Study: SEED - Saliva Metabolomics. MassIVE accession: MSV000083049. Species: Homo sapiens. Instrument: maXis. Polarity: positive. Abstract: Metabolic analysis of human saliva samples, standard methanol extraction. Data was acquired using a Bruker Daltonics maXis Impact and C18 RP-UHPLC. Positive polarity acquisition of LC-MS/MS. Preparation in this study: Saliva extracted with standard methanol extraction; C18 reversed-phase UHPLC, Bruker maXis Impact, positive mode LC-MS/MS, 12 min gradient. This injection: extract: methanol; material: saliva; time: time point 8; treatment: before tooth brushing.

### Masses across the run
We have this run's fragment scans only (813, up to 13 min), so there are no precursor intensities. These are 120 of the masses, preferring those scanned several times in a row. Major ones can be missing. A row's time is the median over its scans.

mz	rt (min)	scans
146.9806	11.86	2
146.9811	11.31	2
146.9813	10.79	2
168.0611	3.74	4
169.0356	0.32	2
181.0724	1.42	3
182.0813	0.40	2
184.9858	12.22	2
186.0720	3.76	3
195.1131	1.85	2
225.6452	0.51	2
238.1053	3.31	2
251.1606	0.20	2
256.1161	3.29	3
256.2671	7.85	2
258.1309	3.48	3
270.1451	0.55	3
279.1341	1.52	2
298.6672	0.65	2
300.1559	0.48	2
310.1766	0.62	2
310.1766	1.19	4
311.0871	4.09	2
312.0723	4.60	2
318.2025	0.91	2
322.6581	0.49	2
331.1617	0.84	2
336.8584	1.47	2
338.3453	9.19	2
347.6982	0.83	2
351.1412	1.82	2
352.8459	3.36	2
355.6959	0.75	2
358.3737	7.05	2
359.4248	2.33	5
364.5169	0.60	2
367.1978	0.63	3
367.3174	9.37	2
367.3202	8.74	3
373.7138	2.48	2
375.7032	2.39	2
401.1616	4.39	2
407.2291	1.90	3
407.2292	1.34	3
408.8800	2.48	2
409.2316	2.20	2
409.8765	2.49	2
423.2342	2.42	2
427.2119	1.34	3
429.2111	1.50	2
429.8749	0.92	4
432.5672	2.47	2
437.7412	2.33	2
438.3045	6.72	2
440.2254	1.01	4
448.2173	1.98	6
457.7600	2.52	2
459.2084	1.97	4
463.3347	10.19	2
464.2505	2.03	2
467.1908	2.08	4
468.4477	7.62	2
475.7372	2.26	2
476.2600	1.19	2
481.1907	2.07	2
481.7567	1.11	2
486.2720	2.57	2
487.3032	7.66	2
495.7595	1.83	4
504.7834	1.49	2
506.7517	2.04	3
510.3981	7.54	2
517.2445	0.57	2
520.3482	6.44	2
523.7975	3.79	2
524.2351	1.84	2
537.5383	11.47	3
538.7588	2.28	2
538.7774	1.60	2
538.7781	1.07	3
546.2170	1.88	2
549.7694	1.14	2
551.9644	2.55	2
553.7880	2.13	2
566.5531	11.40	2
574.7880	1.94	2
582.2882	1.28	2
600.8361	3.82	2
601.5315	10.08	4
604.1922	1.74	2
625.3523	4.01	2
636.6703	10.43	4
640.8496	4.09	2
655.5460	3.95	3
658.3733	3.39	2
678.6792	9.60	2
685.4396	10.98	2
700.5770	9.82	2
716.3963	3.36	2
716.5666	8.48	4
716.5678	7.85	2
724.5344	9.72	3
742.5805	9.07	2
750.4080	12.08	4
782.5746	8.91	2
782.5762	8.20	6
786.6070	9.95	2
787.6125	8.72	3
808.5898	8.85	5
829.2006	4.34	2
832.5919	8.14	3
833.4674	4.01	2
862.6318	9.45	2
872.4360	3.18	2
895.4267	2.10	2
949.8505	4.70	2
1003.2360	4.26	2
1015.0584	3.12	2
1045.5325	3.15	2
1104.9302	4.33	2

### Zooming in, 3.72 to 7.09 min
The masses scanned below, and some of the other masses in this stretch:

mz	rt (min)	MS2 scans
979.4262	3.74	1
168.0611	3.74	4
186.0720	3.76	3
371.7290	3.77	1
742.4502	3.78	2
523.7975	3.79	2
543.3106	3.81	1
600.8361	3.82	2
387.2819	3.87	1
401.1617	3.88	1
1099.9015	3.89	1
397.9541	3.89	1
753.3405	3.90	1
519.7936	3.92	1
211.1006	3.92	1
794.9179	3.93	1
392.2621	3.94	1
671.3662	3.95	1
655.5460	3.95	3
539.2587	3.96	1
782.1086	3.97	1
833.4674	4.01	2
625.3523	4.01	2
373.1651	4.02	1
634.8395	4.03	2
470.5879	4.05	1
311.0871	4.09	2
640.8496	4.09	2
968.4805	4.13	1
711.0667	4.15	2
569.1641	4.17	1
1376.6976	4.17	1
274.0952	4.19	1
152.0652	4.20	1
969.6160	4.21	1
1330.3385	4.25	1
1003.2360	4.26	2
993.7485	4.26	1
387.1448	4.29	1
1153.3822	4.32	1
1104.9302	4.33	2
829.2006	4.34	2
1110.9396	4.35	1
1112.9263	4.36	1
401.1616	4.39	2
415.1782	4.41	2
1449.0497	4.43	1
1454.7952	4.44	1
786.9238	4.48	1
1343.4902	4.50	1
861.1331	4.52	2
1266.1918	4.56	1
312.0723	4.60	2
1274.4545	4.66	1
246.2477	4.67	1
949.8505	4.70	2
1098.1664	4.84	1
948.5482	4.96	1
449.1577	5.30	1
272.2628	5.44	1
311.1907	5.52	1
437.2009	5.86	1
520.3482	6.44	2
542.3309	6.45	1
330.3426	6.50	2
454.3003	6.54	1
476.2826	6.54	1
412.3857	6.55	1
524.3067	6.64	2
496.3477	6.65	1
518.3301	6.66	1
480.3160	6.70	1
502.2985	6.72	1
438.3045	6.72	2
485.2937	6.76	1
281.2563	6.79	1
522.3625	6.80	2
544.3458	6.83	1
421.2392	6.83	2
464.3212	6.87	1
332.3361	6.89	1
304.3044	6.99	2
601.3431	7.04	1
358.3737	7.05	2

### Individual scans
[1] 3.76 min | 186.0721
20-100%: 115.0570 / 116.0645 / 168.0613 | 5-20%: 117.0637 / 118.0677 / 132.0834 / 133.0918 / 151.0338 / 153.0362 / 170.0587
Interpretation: Precursor loses H2O to 168.0613, H2O + NH3 to 151.0338.

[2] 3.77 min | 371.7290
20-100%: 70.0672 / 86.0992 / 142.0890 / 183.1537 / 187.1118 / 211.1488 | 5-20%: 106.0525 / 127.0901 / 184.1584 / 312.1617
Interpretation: Small ions: 70.0672 C4H8N+. Often a marker: 70.0672 (proline immonium); isomers are possible.

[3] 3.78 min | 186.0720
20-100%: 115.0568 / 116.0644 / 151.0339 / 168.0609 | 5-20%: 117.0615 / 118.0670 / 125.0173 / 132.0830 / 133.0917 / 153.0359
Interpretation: Precursor loses H2O to 168.0609, H2O + NH3 to 151.0339. Ranked ion formulas (unconfirmed): C7H12N3OS+ 0.44.

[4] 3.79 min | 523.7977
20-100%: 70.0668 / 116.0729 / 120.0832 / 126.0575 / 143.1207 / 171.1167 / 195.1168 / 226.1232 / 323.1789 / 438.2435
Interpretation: Small ions: 70.0668 C4H8N+. Often a marker: 70.0668 (proline immonium); isomers are possible.

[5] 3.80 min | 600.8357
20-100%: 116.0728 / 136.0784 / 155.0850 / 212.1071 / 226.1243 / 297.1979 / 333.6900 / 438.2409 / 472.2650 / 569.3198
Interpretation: Small ions: 116.0728 C5H10NO2+.

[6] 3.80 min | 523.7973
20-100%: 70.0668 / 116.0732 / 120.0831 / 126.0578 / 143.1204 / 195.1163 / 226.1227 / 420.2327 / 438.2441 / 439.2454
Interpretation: Small ions: 70.0668 C4H8N+. Often a marker: 70.0668 (proline immonium); isomers are possible.

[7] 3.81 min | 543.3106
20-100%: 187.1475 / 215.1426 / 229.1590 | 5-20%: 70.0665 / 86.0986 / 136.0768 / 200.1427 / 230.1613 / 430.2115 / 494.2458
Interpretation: Small ions: 70.0665 C4H8N+.

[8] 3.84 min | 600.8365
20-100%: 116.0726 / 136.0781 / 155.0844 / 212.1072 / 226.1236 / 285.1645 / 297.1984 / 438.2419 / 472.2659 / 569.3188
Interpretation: Small ions: 116.0726 C5H10NO2+.

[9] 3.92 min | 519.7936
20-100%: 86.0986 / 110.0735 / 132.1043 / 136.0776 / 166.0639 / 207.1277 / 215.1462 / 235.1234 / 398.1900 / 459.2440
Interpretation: Small ions: 86.0986 C5H12N+. Often a marker: 86.0986 (leucine or isoleucine immonium); isomers are possible.

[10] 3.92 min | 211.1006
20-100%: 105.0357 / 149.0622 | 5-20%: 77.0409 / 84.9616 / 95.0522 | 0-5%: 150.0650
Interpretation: Ranked ion formulas (unconfirmed): C8H19O4S+ 0.21.

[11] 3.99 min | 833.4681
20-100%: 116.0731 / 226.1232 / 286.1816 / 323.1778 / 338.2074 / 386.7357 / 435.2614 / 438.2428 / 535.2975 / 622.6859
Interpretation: Unknown.

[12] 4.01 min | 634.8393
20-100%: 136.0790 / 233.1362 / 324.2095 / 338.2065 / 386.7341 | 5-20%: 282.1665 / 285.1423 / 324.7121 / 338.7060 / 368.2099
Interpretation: No confident match or formula.

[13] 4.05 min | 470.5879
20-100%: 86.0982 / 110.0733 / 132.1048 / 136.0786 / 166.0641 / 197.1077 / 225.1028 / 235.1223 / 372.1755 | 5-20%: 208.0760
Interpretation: Small ions: 86.0982 C5H12N+. Often a marker: 86.0982 (leucine or isoleucine immonium); isomers are possible.

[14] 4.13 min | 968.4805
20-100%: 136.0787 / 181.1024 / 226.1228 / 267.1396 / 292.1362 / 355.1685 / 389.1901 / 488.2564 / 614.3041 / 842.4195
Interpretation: Unassigned.

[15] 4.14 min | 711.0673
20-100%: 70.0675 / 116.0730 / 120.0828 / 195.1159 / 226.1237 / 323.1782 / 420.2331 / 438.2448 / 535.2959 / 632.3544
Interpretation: No annotation.

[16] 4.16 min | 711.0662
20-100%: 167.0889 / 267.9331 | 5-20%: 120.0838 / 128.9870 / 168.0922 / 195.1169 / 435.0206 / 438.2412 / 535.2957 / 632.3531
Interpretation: Not annotated.

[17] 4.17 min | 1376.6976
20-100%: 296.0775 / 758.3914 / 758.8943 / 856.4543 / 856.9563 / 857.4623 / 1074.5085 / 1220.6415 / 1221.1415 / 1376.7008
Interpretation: Not annotated.

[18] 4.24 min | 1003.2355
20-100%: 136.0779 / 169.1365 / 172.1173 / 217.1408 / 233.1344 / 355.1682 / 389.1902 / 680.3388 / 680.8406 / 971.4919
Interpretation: No annotation.

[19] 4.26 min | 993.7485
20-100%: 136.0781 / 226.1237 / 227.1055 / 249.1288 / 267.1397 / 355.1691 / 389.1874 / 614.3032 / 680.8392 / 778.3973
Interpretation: No confident match or formula.

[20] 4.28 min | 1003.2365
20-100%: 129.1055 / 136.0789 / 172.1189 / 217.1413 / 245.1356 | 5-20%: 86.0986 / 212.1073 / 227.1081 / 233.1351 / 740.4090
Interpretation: Small ions: 86.0986 C5H12N+. Often a marker: 86.0986 (leucine or isoleucine immonium); isomers are possible.

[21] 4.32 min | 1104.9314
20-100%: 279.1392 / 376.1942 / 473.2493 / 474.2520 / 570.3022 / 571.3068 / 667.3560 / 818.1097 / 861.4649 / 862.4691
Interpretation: No annotation.

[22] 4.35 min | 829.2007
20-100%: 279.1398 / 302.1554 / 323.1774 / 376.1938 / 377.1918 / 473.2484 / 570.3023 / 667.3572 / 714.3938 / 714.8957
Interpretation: No confident match or formula.

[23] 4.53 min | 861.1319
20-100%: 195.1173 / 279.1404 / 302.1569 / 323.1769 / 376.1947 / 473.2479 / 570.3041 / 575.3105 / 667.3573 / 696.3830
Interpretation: Not annotated.

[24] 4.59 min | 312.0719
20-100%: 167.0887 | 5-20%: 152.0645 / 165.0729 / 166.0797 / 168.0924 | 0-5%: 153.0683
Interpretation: Ion formula probably C15H15NNaO3S+.

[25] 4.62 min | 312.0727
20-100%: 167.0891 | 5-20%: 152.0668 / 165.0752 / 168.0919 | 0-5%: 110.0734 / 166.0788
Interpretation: Ranked ion formulas (unconfirmed): C14H18NO3S2+ 0.55. If right, neutral C14H17NO3S2, [M+H]+.

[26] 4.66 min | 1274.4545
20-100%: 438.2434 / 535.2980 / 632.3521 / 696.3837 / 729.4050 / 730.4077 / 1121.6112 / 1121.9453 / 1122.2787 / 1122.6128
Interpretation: Unknown.

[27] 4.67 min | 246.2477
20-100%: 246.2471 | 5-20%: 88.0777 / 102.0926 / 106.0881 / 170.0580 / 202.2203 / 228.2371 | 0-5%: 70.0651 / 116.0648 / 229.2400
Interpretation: Precursor loses H2O to 228.2371. Small ions: 88.0777 C4H10NO+.

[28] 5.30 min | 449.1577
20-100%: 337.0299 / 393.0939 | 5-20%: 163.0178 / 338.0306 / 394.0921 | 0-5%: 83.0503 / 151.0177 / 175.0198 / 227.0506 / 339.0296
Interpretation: Precursor loses C4H8 to 393.0939. Ranked ion formulas (unconfirmed): C21H25N2O9+ 0.16.

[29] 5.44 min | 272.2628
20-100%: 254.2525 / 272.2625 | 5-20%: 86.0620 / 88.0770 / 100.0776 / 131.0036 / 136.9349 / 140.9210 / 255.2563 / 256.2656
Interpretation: Precursor loses H2O to 254.2525. Small ions: 100.0776 C5H10NO+, 88.0770 C4H10NO+, 86.0620 C4H8NO+.

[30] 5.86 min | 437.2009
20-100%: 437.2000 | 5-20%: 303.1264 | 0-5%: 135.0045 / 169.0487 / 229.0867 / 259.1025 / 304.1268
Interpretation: Ranked ion formulas (unconfirmed): C17H34NaO11+ 0.10.

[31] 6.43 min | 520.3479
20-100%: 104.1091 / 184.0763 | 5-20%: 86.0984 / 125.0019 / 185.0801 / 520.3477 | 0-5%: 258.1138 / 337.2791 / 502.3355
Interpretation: Ion C26H51NO7P+, likely [M+H]+ of C26H50NO7P; structure open. (p = 0.98). Class: Glycerophospholipids.
Assigned peaks:
  502.3355: C26H49NO6P+ loss of H2O
  184.0763: C12H10NO+
  125.0019: C2H6O4P+
  104.1091: C5H14NO+
  86.0984: C5H12N+

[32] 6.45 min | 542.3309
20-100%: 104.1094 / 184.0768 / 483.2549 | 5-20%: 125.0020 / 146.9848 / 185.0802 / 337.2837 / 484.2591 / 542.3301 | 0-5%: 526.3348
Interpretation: Comes out with scan 31, and the two masses fit one molecule, C26H50NO7P, as [M+H]+ there and [M+Na]+ here. Going by this scan only: Ion formula probably C28H49NO7P+. The call may need more than this one scan. (p = 0.63).
Assigned peaks:
  542.3301: C28H49NO7P+ (precursor)
  483.2549: C25H40O7P+ loss of C3H9N
  337.2837: C18H42O3P+
  184.0768: C12H10NO+
  146.9848: C4H4O4P+
  125.0020: C2H6O4P+

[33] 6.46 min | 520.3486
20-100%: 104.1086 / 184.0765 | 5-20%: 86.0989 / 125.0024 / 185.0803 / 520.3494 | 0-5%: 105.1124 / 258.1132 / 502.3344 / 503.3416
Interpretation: Ion C26H51NO7P+, likely [M+H]+ of C26H50NO7P; structure open. (p = 0.98).
Assigned peaks:
  502.3344: C26H49NO6P+ loss of H2O
  184.0765: C12H10NO+
  104.1086: C5H14NO+

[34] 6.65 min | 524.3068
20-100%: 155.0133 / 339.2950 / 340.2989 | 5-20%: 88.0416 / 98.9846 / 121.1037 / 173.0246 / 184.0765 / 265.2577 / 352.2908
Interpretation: Ion formula C24H47NO9P+; adduct and structure open.

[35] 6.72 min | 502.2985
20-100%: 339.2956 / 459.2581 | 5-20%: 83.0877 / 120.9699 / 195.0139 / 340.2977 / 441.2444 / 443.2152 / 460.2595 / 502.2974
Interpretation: Ion formula C23H46NNaO7P+; adduct and structure open. Some main peaks are unassigned, so the spectrum may be mixed.

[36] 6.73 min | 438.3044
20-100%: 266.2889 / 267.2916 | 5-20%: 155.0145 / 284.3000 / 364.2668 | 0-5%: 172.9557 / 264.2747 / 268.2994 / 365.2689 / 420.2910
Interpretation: Ion formula probably C21H45NO6P+. This ion alone may not settle the call.

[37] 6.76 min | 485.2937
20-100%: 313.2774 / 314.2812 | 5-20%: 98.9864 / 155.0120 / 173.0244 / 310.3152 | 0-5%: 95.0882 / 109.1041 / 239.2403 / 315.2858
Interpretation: Tentatively the lipid LPG 16:0 (C22H45O9P, [M+H]+). This ion alone may not settle the call. (p = 0.56).
Assigned peaks:
  313.2774: C19H37O3+

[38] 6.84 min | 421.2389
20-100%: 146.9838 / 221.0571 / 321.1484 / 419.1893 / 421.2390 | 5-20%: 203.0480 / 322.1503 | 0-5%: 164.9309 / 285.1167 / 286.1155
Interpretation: Ion formula C18H39NaO7P+; adduct and structure open. A better scan would help confirm this.

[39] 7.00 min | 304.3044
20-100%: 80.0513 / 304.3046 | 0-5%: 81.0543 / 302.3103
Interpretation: [M]+ of C21H38N; probably Cetylpyridinium, CCCCCCCCCCCCCCCC[n+]1ccccc1 or a near isomer. (p = 0.80).
Assigned peaks:
  80.0513: C5H6N+

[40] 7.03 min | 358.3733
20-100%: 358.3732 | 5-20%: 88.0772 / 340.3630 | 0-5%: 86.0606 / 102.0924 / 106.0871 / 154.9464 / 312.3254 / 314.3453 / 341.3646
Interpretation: Ion formula probably C22H48NO2+. A better scan would help confirm this. (p = 0.88).
Assigned peaks:
  358.3732: C22H48NO2+ (precursor)
  314.3453: C20H44NO+ loss of C2H4O
  312.3254: C20H42NO+ loss of C2H6O

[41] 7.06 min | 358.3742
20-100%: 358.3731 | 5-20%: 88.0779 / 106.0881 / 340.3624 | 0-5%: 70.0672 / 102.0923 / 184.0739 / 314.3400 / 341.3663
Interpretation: Ion formula probably C22H48NO2+. (p = 0.89).
Possible structures for C22H47NO2 [M+H]+ (probability):
  Stearyldiethanolamine, CCCCCCCCCCCCCCCCCCN(CCO)CCO, p=11%
  something else, p=89%
Assigned peaks:
  358.3731: C22H48NO2+ (precursor)
  340.3624: C22H46NO+ loss of H2O
  314.3400: C20H44NO+ loss of C2H4O
  106.0881: C4H12NO2+
  102.0923: C5H12NO+
  70.0672: C4H8N+

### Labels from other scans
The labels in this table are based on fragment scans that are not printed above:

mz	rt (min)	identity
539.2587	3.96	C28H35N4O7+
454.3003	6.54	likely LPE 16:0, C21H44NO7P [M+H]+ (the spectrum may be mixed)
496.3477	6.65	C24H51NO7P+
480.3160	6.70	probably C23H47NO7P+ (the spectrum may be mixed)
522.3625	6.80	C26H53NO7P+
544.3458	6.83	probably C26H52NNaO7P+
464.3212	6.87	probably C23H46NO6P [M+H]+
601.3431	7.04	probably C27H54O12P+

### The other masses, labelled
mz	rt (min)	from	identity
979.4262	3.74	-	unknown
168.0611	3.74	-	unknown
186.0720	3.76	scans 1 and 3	unknown
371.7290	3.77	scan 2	unknown
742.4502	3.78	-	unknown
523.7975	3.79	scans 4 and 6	unknown
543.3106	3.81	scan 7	unknown
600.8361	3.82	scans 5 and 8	unknown
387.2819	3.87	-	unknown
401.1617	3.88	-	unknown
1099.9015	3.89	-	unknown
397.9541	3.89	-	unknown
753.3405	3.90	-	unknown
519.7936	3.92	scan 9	unknown
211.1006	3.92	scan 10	unknown
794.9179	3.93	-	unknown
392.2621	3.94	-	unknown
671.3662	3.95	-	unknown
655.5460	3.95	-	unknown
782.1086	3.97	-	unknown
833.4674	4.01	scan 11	unknown
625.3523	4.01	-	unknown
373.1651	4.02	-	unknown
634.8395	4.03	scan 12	unknown
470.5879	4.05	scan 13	unknown
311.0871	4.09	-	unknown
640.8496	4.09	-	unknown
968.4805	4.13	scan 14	unknown
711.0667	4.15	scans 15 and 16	unknown
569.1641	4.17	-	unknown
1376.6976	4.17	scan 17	unknown
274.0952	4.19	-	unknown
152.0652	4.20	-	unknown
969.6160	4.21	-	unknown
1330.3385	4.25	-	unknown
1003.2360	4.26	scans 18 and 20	unknown
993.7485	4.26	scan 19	unknown
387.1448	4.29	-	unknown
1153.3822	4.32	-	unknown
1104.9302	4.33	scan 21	unknown
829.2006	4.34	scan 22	unknown
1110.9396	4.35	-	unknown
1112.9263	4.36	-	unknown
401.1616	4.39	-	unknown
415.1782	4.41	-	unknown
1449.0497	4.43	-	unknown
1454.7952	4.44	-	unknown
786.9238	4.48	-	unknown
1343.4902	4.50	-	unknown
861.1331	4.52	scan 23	unknown
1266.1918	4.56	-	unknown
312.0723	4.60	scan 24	tentatively C15H15NNaO3S+
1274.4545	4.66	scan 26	unknown
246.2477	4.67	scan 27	unknown
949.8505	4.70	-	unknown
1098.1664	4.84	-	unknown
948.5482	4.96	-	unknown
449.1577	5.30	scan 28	unknown
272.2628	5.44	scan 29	unknown
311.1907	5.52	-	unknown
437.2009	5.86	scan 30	unknown
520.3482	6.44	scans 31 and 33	probably C26H50NO7P [M+H]+
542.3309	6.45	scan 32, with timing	tentatively C28H49NO7P+, though it may just be [M+Na]+ of the molecule that gives 520.3482 (C26H50NO7P)
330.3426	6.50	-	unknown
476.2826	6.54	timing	probably [M+Na]+ of the molecule that gives 454.3003 (likely LPE 16:0)
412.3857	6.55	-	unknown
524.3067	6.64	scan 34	probably C24H47NO9P+
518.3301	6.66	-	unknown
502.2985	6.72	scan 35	probably C23H46NNaO7P+ (the spectrum may be mixed)
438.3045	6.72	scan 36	tentatively C21H45NO6P+
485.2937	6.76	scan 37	tentatively LPG 16:0, C22H45O9P [M+H]+
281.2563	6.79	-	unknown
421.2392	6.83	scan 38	probably C18H39NaO7P+
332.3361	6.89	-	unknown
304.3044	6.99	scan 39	likely Cetylpyridinium or an isomer, C21H38N [M]+, usually a lab contaminant
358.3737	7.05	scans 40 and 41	tentatively C22H48NO2+

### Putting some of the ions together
- At 6.54 min, 2 masses probably come from one molecule, likely LPE 16:0 (C21H44NO7P): 454.3003 [M+H]+ and 476.2826 [M+Na]+.